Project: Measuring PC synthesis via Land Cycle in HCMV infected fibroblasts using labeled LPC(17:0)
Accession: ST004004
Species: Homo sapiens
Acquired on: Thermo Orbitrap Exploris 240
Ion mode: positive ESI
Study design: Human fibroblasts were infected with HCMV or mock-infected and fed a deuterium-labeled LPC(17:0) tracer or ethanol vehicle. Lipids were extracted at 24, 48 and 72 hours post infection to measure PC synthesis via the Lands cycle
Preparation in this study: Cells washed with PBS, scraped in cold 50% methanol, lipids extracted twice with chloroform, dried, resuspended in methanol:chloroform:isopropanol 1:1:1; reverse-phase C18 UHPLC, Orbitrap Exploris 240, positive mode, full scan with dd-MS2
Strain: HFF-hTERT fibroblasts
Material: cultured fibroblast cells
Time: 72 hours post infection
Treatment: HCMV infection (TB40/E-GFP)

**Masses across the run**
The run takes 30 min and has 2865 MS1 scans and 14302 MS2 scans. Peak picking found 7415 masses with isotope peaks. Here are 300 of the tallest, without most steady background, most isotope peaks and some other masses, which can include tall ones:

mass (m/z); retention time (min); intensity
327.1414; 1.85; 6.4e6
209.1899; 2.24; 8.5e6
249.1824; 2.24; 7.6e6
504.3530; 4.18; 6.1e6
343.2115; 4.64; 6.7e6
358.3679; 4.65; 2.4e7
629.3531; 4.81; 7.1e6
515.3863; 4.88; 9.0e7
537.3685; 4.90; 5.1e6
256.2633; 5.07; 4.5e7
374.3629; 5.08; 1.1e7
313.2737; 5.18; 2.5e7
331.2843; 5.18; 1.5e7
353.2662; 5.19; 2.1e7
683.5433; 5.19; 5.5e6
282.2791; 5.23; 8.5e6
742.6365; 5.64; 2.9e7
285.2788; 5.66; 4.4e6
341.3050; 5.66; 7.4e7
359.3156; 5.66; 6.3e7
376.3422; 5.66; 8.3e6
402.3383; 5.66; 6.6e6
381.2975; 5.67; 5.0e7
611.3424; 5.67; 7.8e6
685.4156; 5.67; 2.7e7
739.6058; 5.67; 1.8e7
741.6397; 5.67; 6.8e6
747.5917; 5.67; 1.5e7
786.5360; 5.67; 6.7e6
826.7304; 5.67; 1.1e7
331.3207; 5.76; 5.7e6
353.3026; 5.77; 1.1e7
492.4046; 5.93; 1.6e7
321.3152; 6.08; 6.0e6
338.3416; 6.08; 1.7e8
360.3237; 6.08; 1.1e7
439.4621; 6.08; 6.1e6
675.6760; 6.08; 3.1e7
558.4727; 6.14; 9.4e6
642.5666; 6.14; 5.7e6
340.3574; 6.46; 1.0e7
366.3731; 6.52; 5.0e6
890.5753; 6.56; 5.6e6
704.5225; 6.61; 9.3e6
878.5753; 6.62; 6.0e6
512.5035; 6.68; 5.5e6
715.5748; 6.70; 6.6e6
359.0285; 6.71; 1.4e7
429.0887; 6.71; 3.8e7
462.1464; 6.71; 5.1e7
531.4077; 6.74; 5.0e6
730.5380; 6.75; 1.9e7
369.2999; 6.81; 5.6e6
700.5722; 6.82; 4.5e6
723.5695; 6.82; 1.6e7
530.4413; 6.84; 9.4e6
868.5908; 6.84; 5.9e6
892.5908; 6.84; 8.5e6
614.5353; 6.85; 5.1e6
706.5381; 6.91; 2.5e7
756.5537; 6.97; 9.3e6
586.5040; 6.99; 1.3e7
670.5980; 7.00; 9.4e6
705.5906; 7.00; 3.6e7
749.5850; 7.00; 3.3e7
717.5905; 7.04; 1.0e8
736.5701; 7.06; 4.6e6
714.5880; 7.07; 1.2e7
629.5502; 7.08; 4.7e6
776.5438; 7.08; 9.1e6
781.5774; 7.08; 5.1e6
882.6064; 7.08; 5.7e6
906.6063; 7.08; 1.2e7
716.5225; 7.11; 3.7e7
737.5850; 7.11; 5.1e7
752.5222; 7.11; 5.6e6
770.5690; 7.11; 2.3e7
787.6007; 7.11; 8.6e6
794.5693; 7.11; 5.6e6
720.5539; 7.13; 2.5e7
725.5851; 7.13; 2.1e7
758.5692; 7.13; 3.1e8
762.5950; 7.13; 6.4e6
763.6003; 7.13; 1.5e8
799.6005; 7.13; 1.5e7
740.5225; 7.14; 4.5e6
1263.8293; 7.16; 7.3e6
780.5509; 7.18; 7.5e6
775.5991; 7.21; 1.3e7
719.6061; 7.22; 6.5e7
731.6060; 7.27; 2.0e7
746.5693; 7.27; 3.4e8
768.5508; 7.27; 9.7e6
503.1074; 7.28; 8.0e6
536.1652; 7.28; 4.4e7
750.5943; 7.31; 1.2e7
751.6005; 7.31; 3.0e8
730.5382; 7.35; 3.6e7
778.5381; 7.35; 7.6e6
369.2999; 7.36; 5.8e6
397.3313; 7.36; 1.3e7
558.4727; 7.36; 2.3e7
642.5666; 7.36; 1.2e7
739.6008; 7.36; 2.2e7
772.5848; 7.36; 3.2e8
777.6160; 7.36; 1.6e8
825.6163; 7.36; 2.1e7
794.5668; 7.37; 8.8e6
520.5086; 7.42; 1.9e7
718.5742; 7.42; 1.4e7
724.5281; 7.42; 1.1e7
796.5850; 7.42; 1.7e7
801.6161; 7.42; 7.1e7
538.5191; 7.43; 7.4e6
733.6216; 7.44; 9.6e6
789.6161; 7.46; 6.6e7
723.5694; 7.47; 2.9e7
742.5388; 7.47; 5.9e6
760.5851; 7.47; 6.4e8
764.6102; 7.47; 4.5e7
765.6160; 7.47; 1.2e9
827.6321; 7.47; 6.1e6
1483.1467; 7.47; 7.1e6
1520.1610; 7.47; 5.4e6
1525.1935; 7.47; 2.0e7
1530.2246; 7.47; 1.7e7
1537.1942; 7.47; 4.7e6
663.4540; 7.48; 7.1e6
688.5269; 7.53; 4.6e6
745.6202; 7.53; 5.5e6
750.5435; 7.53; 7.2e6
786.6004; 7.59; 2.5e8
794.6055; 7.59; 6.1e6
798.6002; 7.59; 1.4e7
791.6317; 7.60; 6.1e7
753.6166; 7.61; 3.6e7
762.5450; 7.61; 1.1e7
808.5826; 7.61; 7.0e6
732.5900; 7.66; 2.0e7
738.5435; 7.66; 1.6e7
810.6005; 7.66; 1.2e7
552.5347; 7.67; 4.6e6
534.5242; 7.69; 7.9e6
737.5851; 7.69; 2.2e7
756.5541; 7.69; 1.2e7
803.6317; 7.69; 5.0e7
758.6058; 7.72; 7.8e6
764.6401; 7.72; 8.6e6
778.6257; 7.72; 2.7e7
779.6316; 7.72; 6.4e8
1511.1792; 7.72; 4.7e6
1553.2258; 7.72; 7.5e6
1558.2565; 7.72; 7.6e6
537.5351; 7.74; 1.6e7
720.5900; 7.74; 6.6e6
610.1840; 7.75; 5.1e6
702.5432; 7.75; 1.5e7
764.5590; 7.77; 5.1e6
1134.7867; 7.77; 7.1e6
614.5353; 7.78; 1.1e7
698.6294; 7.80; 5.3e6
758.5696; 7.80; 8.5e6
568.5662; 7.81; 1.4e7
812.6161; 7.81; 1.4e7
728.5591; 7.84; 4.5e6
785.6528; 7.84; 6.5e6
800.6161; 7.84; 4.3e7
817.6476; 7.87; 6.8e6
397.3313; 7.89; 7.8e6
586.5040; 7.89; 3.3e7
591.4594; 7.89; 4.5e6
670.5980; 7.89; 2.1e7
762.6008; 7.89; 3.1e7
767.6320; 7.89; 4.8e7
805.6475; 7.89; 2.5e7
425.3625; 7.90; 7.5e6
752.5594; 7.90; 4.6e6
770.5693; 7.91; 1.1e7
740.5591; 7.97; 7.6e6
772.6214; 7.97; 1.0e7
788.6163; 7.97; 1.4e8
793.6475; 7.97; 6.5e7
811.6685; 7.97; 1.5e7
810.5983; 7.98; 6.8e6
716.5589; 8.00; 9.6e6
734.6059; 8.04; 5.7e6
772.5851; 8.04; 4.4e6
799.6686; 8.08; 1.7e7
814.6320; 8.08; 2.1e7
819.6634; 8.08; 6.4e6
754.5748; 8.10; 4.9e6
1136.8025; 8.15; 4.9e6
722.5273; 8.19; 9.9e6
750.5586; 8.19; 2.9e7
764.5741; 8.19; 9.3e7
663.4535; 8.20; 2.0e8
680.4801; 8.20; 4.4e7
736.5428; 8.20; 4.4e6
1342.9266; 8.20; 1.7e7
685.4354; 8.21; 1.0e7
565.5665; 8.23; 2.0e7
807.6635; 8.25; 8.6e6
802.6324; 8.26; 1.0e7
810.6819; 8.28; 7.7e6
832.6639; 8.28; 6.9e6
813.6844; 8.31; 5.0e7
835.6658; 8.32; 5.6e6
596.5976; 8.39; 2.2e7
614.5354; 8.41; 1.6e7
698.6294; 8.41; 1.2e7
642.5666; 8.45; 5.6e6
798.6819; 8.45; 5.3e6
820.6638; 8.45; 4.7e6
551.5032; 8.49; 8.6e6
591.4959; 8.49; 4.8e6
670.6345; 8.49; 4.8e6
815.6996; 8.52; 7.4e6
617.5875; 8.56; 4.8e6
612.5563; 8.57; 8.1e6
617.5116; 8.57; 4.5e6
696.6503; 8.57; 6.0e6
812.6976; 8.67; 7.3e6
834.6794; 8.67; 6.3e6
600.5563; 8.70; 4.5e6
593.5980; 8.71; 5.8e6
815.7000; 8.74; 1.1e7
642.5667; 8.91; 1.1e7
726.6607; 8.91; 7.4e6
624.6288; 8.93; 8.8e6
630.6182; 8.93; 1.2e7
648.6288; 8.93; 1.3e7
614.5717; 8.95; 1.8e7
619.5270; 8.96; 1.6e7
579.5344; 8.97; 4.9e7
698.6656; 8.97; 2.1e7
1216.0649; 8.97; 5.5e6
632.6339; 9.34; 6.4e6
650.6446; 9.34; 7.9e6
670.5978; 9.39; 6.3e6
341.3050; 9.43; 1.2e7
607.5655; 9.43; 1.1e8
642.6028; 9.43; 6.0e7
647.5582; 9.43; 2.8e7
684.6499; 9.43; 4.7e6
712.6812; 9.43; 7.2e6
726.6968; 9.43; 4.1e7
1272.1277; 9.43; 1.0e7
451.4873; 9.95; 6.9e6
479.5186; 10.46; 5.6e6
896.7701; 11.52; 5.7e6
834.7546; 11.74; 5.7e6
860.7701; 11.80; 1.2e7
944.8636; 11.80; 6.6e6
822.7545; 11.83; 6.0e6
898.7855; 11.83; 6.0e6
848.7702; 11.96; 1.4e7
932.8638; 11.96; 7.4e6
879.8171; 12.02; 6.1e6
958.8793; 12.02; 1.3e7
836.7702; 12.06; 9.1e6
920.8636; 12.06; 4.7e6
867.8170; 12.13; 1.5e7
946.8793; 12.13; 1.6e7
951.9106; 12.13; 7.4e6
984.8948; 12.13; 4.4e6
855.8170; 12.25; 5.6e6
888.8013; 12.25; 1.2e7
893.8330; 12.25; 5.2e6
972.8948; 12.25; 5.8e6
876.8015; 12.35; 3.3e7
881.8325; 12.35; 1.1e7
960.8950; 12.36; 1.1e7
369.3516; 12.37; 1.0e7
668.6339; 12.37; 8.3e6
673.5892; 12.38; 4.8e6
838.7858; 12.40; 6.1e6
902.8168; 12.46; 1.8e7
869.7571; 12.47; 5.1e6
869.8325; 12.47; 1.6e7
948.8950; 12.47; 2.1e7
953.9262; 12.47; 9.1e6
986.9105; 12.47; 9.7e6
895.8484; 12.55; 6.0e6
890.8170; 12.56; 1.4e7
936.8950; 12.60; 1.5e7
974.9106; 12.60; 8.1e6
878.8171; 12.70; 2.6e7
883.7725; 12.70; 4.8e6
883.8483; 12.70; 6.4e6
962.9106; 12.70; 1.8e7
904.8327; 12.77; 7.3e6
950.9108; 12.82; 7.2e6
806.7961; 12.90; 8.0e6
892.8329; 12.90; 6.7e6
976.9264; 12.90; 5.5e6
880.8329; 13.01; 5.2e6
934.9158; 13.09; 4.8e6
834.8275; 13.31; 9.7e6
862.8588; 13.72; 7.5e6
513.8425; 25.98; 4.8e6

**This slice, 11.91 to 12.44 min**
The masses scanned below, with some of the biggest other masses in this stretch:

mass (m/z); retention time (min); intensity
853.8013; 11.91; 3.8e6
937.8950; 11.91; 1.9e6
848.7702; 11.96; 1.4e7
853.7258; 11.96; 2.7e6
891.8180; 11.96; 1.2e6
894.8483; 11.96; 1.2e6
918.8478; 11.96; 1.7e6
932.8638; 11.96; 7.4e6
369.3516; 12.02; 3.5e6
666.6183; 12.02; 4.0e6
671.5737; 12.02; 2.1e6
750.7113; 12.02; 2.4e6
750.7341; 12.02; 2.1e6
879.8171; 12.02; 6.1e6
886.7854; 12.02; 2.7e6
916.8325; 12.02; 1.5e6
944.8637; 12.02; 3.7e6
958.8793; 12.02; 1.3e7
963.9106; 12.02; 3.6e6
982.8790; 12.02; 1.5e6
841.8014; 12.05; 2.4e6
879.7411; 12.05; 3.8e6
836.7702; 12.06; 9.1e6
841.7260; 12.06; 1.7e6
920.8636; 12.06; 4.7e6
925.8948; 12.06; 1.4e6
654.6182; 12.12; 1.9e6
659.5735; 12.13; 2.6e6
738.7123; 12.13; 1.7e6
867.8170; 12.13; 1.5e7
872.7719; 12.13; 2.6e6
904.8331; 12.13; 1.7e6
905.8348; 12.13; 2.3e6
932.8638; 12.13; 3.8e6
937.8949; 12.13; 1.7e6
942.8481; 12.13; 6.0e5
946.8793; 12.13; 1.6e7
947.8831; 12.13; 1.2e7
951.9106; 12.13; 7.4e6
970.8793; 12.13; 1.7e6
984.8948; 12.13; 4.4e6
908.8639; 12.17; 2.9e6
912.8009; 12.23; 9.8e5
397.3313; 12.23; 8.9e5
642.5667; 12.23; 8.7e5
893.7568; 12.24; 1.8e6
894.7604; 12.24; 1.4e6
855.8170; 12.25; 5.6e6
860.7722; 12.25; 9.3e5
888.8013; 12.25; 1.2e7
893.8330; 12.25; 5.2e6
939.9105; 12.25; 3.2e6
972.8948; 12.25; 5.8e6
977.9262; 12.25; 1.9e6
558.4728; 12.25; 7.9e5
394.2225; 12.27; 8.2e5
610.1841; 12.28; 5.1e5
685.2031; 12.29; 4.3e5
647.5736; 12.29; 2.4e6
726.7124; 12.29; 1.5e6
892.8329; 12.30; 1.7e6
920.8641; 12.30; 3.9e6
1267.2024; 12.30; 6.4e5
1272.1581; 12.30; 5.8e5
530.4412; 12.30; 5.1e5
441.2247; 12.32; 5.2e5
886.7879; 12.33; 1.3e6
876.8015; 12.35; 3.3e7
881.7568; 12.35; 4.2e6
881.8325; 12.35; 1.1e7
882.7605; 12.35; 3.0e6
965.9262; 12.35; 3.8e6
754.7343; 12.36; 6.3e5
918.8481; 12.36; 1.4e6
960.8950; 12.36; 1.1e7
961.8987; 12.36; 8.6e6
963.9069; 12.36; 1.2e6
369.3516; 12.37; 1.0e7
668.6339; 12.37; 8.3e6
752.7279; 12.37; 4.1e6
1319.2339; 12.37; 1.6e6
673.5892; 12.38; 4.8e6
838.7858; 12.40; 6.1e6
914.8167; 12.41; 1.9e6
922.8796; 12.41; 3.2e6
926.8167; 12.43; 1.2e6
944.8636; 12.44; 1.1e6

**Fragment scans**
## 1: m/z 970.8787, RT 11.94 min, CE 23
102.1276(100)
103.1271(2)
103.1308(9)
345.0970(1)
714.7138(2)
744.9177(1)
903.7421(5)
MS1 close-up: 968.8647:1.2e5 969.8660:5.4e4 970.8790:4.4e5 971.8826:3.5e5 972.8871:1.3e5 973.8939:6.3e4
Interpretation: Best ion formula, uncertain: C62H116NO6+. Estimated probability 0.73.

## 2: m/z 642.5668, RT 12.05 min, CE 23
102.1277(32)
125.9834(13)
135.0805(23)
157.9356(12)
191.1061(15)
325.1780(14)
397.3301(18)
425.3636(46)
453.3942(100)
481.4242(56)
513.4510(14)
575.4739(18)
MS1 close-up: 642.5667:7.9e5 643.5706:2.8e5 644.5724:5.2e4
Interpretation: Ion formula C38H76NO6+; adduct and structure open. Estimated probability 1.00.
Peak assignments: 513.4510: C31H61O5+; 481.4242: C30H57O4+; 453.3942: C28H53O4+; 425.3636: C26H49O4+; 397.3301: C24H45O4+; 191.1061: C12H15O2+; 135.0805: C9H11O+

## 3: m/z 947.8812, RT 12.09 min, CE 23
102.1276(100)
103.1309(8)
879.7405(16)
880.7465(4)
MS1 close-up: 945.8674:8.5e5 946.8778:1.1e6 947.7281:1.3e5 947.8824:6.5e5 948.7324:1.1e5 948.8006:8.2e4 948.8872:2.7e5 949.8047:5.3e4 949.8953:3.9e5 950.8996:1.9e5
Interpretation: Best ion formula, uncertain: C60H116NO6+. The selected precursor is its M+1 isotope peak. Estimated probability 0.83.

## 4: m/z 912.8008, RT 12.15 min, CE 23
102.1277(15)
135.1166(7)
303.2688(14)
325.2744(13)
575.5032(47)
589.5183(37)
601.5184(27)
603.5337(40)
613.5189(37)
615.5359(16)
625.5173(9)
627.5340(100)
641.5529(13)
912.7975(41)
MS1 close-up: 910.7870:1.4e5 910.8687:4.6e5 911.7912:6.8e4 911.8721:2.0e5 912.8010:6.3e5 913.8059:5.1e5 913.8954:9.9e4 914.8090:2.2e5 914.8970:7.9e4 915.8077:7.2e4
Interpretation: Ion formula C58H106NO6+; adduct and structure open. Estimated probability 0.97. Likely class: Glycerolipids.
Peak assignments: 912.7975: C58H106NO6+ precursor; 627.5340: C41H71O4+; 625.5173: C41H69O4+; 615.5359: C40H71O4+; 613.5189: C40H69O4+; 603.5337: C39H71O4+; 601.5184: C39H69O4+; 589.5183: C38H69O4+; 575.5032: C37H67O4+; 325.2744: C20H37O3+; 303.2688: C21H35O+; 135.1166: C10H15+

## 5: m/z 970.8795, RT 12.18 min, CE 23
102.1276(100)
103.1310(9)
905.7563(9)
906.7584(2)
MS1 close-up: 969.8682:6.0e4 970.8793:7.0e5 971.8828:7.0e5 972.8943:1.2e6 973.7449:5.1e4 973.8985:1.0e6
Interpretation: Ion formula C62H116NO6+; adduct and structure open. Estimated probability 0.93. Likely class: Glycerolipids.

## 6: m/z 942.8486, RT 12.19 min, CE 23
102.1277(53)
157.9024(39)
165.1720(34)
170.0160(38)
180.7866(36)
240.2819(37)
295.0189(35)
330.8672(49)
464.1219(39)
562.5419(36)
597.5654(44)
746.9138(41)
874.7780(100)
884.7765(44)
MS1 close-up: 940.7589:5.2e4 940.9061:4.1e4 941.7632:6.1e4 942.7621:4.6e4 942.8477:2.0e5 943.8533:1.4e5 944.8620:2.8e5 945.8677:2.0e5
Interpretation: Best ion formula, uncertain: C60H112NO6+.

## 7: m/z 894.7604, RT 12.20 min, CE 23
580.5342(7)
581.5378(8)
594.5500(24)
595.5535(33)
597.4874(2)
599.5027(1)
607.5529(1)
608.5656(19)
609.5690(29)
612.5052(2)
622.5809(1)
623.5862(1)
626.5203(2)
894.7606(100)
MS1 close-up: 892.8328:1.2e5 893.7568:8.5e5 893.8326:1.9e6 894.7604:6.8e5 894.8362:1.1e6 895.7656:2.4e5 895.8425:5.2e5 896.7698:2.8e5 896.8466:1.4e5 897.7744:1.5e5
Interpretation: Ion formula C56H102NaO6+; adduct and structure open. The selected precursor is its M+1 isotope peak. The spectrum may be mixed.

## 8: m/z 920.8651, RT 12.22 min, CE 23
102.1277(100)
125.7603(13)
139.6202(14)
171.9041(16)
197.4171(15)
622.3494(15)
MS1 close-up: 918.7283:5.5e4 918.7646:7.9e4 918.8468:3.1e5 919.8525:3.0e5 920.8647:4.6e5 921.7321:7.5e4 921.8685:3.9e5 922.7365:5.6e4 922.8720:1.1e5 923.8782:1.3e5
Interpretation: Best ion formula, uncertain: C58H114NO6+. Estimated probability 0.52.

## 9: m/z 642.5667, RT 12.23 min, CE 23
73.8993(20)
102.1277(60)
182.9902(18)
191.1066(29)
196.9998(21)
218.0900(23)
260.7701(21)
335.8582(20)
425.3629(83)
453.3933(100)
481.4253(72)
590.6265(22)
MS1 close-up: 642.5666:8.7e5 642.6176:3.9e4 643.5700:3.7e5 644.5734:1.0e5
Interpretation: Ion formula C38H76NO6+; adduct and structure open. Estimated probability 1.00.
Peak assignments: 481.4253: C30H57O4+; 453.3933: C28H53O4+; 425.3629: C26H49O4+; 191.1066: C12H15O2+

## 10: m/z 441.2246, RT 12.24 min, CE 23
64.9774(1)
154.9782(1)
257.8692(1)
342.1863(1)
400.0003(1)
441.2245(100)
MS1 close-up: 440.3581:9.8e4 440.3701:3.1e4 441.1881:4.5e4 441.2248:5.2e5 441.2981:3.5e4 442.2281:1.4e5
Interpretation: Best ion formula, uncertain: C24H34NaO6+. This ion alone may not settle the call.

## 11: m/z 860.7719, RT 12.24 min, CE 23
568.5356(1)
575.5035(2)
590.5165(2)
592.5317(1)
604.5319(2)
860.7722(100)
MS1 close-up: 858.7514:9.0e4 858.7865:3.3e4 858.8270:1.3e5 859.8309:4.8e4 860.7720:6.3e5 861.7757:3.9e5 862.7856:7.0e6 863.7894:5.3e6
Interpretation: [M+NH4]+ of TG 51:3, C54H98O6 (rule-based lipid annotation). Sum composition; the individual chains are not resolved.
Peak assignments: 860.7722: C54H102NO6+ precursor; 575.5035: C37H67O4+

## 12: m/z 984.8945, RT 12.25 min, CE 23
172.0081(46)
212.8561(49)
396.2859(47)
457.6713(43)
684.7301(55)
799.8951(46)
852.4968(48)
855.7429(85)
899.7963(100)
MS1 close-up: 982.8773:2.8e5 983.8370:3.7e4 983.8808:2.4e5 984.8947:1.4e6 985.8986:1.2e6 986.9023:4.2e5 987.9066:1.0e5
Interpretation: Best ion formula, uncertain: C63H118NO6+.

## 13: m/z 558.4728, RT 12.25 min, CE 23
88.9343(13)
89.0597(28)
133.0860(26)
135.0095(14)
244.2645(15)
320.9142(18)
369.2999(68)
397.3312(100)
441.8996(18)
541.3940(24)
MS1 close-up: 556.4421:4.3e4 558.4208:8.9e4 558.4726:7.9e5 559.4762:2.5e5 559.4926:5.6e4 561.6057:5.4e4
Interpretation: Best ion formula, uncertain: C32H64NO6+.
Peak assignments: 397.3312: C24H45O4+; 369.2999: C22H41O4+

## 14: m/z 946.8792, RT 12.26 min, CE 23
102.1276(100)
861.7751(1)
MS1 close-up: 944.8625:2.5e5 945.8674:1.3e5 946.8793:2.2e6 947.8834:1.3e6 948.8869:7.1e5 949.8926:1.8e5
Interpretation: Ion formula C60H116NO6+; adduct and structure open. This scan alone may not settle the call. Estimated probability 0.93.

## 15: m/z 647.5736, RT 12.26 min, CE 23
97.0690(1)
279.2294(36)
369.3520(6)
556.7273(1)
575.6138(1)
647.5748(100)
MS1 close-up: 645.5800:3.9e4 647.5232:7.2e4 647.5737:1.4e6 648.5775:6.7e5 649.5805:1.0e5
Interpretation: [M+Na]+ of C43H76O2; a weak lead is Cholesteryl palmitate, CCCCCCCCCCCCCCCC(=O)OC1CCC2(C)C(=CCC3C2CCC2(C)C(C(C)CCCC(C)C)CCC32)C1 or something close to it. Estimated probability 0.53.
Peak assignments: 647.5748: C43H76NaO2+ precursor; 369.3520: C27H45+; 279.2294: C16H32NaO2+
Ranked candidates for C43H76O2 [M+Na]+: Cholesteryl palmitate, CCCCCCCCCCCCCCCC(=O)OC1CCC2(C)C(=CCC3C2CCC2(C)C(C(C)CCCC(C)C)CCC32)C1 37%; none of these 63%

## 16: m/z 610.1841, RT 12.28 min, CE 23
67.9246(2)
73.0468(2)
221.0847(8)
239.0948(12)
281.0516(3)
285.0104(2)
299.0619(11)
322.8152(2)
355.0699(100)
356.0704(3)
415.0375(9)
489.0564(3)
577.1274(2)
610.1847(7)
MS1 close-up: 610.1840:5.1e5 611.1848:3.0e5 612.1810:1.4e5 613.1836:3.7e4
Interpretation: Reads as siloxane background ion. Estimated probability 0.95.

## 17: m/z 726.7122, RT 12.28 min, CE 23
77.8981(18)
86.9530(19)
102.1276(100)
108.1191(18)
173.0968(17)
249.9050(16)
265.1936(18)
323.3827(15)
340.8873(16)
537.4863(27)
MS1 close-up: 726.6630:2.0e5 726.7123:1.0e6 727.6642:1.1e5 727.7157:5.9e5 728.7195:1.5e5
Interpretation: Best ion formula, uncertain: C49H92NO2+. This scan alone may not settle the call.

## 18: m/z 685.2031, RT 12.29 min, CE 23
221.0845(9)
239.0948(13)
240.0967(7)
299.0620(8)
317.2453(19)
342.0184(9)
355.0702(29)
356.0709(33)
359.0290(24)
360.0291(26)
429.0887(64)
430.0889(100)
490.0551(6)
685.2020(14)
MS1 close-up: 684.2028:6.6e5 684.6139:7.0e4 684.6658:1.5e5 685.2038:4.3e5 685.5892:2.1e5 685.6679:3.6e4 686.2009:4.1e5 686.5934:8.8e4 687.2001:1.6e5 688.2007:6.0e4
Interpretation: Reads as siloxane background ion. Estimated probability 0.95. The spectrum may be mixed.

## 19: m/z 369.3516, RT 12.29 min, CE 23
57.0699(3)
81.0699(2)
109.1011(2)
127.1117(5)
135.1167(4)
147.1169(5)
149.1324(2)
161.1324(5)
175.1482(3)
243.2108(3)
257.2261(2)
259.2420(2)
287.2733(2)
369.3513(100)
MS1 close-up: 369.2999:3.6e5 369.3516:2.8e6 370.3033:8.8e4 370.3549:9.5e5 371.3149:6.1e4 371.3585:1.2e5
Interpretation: Ion formula C27H45+; adduct and structure open. Possibly formed in the source. Estimated probability 1.00.
Peak assignments: 369.3513: C27H45+ precursor; 287.2733: C21H35+ (loss of C6H10); 259.2420: C19H31+; 257.2261: C19H29+; 243.2108: C18H27+; 175.1482: C13H19+; 161.1324: C12H17+; 149.1324: C11H17+; 147.1169: C11H15+; 135.1167: C10H15+; 109.1011: C8H13+; 81.0699: C6H9+; 57.0699: C4H9+

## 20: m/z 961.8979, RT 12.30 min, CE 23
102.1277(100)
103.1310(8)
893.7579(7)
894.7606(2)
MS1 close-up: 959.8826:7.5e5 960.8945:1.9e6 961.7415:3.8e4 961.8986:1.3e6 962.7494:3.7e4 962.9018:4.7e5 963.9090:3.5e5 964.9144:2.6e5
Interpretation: Best ion formula, uncertain: C61H118NO6+. The selected precursor is its M+1 isotope peak. Estimated probability 0.89.

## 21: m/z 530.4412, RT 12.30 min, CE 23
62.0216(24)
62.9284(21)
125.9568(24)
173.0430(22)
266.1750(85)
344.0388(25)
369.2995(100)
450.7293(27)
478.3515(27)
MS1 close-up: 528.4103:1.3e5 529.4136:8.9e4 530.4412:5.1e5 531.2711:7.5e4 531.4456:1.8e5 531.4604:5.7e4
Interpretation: Best ion formula, uncertain: C30H60NO6+. This scan alone may not settle the call. Estimated probability 0.89.
Peak assignments: 369.2995: C22H41O4+; 266.1750: C15H24NO3+

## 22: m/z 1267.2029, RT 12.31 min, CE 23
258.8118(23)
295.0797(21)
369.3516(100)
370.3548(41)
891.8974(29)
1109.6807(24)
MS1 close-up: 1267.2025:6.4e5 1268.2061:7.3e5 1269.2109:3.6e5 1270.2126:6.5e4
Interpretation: Best ion formula, uncertain: C86H156NO4+. This ion alone may not settle the call. Estimated probability 0.82.
Peak assignments: 369.3516: C27H45+

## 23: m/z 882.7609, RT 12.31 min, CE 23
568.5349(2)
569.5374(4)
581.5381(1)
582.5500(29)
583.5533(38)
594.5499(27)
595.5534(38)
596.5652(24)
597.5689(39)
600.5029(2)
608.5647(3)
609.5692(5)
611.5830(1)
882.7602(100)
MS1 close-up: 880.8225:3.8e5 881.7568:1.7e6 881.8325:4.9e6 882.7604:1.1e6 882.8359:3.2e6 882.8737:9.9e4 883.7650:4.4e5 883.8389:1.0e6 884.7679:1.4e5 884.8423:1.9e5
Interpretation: Ion formula C55H102NaO6+; adduct and structure open. The selected precursor is its M+1 isotope peak. The spectrum may be mixed.

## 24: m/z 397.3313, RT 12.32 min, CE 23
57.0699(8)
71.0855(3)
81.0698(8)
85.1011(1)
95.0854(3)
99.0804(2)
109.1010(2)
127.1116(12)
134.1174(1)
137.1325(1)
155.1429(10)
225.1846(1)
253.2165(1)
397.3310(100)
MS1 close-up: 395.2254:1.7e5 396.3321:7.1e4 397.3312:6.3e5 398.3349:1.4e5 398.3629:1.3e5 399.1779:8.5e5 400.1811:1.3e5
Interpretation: Ion formula C24H45O4+; adduct and structure open. Possibly formed in the source. Estimated probability 0.99.
Peak assignments: 397.3310: C24H45O4+ precursor; 253.2165: C16H29O2+; 225.1846: C14H25O2+; 155.1429: C10H19O+; 137.1325: C10H17+; 127.1116: C8H15O+; 109.1010: C8H13+; 99.0804: C6H11O+; 95.0854: C7H11+; 85.1011: C6H13+; 81.0698: C6H9+; 71.0855: C5H11+; 57.0699: C4H9+

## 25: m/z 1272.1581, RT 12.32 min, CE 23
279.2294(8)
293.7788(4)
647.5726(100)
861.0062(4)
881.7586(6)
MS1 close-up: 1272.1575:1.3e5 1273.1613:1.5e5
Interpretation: Elutes with scan 15, and the two masses fit one molecule, C43H76O2, as [M+Na]+ there and [2M+Na]+ here. So this ion is probably C86H152NaO4+.

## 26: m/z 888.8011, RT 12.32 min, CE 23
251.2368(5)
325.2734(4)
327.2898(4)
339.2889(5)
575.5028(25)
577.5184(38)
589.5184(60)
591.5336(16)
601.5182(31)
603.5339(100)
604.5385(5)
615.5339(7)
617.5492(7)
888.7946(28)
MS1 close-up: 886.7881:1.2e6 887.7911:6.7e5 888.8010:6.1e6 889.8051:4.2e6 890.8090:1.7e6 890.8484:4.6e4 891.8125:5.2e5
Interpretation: triacylglycerol; TG 53:3; C56H102O6; [M+NH4]+.
Peak assignments: 888.7946: C56H106NO6+ precursor; 617.5492: C40H73O4+; 615.5339: C40H71O4+; 603.5339: C39H71O4+; 601.5182: C39H69O4+; 591.5336: C38H71O4+; 589.5184: C38H69O4+; 577.5184: C37H69O4+; 575.5028: C37H67O4+; 339.2889: C21H39O3+; 251.2368: C17H31O+

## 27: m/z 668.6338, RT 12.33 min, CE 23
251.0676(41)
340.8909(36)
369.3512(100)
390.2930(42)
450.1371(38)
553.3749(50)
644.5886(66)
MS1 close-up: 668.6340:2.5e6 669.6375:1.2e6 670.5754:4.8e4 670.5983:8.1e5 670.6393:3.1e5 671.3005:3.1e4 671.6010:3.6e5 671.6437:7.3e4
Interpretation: cholesteryl ester; CE 18:1; C45H78O2; [M+NH4]+.
Peak assignments: 369.3512: C27H45+

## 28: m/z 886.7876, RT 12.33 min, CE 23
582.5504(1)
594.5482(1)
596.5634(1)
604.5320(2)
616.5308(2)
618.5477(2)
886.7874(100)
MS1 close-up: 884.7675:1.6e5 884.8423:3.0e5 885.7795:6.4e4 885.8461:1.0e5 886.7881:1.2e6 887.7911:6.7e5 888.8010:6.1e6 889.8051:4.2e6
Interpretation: Ion formula C56H104NO6+; adduct and structure open. This scan alone may not settle the call.

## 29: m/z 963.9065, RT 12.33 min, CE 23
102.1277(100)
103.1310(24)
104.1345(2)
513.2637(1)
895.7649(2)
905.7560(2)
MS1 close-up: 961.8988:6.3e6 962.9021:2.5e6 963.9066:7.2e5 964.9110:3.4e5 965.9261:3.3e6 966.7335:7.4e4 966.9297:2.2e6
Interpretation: Ion formula C60H119N2O6+; adduct and structure open. This ion alone may not settle the call. Estimated probability 0.93.
Peak assignments: 102.1277: C6H16N+

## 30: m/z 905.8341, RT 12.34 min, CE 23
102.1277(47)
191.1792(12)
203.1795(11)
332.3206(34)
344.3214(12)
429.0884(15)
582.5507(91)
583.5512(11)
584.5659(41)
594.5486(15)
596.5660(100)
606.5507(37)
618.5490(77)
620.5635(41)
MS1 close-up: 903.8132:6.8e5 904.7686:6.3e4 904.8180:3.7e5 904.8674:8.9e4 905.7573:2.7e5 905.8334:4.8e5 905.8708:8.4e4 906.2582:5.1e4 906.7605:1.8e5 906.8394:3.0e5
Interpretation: Best ion formula, uncertain: C57H110NO6+. The selected precursor is its M+1 isotope peak.

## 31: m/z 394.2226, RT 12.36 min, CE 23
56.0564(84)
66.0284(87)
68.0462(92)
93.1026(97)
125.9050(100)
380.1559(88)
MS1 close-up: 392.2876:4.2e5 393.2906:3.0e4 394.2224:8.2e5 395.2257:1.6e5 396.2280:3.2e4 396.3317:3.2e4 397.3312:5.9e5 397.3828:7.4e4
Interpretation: Best ion formula, uncertain: C21H32NO6+. This ion alone may not settle the call.

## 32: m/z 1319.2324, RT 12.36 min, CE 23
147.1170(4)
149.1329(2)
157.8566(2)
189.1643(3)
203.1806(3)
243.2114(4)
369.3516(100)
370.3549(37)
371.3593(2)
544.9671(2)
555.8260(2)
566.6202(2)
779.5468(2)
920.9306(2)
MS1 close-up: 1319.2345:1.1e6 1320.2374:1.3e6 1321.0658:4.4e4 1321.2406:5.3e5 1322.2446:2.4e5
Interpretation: Elutes with scan 27, and the two masses fit one molecule, C45H78O2, as [M+NH4]+ there and [2M+NH4]+ here. Lipid CE 18:1 (C45H78O2, [2M+NH4]+); chains and positions are not fixed. This ion alone may not settle the call. Estimated probability 0.93.
Peak assignments: 369.3516: C27H45+

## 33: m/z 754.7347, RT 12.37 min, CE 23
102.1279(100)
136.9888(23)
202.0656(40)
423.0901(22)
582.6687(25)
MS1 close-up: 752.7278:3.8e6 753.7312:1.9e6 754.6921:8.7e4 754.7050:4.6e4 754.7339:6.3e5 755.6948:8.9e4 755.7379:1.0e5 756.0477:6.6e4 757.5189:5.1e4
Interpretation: Best ion formula, uncertain: C51H94NO2+. The selected precursor is its M+2 isotope peak.

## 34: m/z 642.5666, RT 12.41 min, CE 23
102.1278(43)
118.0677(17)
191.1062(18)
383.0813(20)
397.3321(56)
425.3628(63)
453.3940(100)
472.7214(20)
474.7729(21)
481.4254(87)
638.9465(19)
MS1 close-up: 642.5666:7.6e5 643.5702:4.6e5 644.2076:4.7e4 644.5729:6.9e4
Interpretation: Ion formula C38H76NO6+; adduct and structure open. Estimated probability 1.00.
Peak assignments: 481.4254: C30H57O4+; 453.3940: C28H53O4+; 425.3628: C26H49O4+; 397.3321: C24H45O4+; 191.1062: C12H15O2+

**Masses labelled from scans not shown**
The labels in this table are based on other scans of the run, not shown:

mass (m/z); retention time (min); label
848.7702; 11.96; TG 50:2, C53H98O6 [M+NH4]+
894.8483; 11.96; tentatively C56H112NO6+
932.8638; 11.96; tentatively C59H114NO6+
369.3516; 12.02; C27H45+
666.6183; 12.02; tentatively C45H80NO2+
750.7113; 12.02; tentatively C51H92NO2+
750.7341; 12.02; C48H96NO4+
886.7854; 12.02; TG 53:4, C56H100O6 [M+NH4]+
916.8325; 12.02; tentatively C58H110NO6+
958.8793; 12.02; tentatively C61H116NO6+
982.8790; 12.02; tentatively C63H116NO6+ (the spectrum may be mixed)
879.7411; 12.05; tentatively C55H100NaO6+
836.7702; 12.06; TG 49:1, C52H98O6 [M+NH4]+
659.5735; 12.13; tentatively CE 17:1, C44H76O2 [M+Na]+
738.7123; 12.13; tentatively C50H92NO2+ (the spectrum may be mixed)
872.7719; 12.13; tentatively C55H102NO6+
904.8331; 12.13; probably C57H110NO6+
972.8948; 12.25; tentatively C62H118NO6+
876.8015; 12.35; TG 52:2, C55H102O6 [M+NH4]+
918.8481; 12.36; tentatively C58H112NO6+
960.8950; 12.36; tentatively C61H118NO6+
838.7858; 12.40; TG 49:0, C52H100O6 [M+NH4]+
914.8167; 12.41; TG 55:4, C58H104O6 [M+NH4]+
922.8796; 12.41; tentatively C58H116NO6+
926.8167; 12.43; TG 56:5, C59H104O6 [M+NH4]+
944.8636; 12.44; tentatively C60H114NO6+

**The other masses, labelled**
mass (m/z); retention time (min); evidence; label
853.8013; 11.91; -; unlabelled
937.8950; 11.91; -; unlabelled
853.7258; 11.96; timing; probably [M+Na]+ of the molecule that gives 848.7702 (TG 50:2)
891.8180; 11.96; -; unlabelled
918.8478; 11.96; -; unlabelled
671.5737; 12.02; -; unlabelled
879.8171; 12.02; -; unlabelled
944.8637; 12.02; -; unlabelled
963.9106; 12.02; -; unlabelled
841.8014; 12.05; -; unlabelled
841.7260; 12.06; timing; probably [M+Na]+ of the molecule that gives 836.7702 (TG 49:1)
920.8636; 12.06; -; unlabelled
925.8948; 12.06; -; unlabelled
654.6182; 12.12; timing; probably [M+NH4]+ of the molecule that gives 659.5735 (tentatively CE 17:1)
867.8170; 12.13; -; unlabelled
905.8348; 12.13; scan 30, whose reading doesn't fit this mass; unlabelled
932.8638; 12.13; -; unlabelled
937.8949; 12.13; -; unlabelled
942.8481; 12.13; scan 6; tentatively C60H112NO6+
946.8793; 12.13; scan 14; probably C60H116NO6+
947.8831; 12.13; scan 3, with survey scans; probably an isotope peak of 946.8793
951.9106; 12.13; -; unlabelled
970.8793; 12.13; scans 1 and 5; tentatively C62H116NO6+
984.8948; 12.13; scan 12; tentatively C63H118NO6+
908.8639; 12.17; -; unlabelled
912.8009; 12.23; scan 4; C58H106NO6+
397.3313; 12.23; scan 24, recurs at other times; C24H45O4+ (perhaps background, or a peak's tail)
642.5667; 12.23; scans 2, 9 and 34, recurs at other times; C38H76NO6+ (perhaps background, or a peak's tail)
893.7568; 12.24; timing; probably [M+Na]+ of the molecule that gives 888.8013 (TG 53:3)
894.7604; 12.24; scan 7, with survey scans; probably an isotope peak of 893.7568
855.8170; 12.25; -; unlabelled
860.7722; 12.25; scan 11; TG 51:3, C54H98O6 [M+NH4]+
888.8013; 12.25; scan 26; TG 53:3, C56H102O6 [M+NH4]+
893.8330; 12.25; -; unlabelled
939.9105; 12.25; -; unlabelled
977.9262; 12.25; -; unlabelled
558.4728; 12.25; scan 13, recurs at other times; tentatively C32H64NO6+ (perhaps background, or a peak's tail)
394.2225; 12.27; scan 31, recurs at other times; tentatively C21H32NO6+ (perhaps background, or a peak's tail)
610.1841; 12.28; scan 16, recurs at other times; probably a siloxane background ion (perhaps background, or a peak's tail)
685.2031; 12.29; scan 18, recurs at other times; probably a siloxane background ion (perhaps background, or a peak's tail)
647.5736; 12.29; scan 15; tentatively Cholesteryl palmitate or an isomer, C43H76O2 [M+Na]+
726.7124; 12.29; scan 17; tentatively C49H92NO2+
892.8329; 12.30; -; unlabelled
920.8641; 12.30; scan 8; tentatively C58H114NO6+
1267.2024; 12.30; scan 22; tentatively C86H156NO4+
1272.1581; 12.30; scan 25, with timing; probably [2M+Na]+ of the molecule that gives 647.5736 (tentatively Cholesteryl palmitate or an isomer)
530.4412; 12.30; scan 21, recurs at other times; tentatively C30H60NO6+ (perhaps background, or a peak's tail)
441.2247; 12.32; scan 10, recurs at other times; tentatively C24H34NaO6+ (perhaps background, or a peak's tail)
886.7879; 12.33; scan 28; probably C56H104NO6+
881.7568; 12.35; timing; probably [M+Na]+ of the molecule that gives 876.8015 (TG 52:2)
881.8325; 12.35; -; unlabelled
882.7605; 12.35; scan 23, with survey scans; probably an isotope peak of 881.7568
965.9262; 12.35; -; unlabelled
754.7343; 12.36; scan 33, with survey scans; probably an isotope peak of 752.7279
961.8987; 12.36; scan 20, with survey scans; probably an isotope peak of 960.8950
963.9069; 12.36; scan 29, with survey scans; probably an isotope peak of 960.8950, and not the ion that its scan alone suggests
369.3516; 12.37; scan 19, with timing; C27H45+, probably an in-source fragment of the molecule that gives 668.6339 (CE 18:1)
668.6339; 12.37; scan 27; CE 18:1, C45H78O2 [M+NH4]+
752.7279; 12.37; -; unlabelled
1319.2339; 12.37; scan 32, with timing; probably [2M+NH4]+ of the molecule that gives 668.6339 (CE 18:1)
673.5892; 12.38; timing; probably [M+Na]+ of the molecule that gives 668.6339 (CE 18:1)

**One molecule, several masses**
- At 11.96 min, 2 masses probably come from one molecule, TG 50:2 (C53H98O6): 848.7702 [M+NH4]+ and 853.7258 [M+Na]+.
- At 12.06 min, 2 masses probably come from one molecule, TG 49:1 (C52H98O6): 836.7702 [M+NH4]+ and 841.7260 [M+Na]+.
- At 12.13 min, 2 masses probably come from one molecule, tentatively CE 17:1 (C44H76O2): 659.5735 [M+Na]+ and 654.6182 [M+NH4]+.
- At 12.25 min, 2 masses probably come from one molecule, TG 53:3 (C56H102O6): 888.8013 [M+NH4]+ and 893.7568 [M+Na]+.
- At 12.29 min, 2 masses probably come from one molecule, tentatively Cholesteryl palmitate or an isomer (C43H76O2): 647.5736 [M+Na]+ and 1272.1581 [2M+Na]+.
- At 12.35 min, 2 masses probably come from one molecule, TG 52:2 (C55H102O6): 876.8015 [M+NH4]+ and 881.7568 [M+Na]+.
- At 12.37 min, 4 masses probably come from one molecule, CE 18:1 (C45H78O2): 668.6339 [M+NH4]+, 673.5892 [M+Na]+, 1319.2339 [2M+NH4]+ and 369.3516 fragment.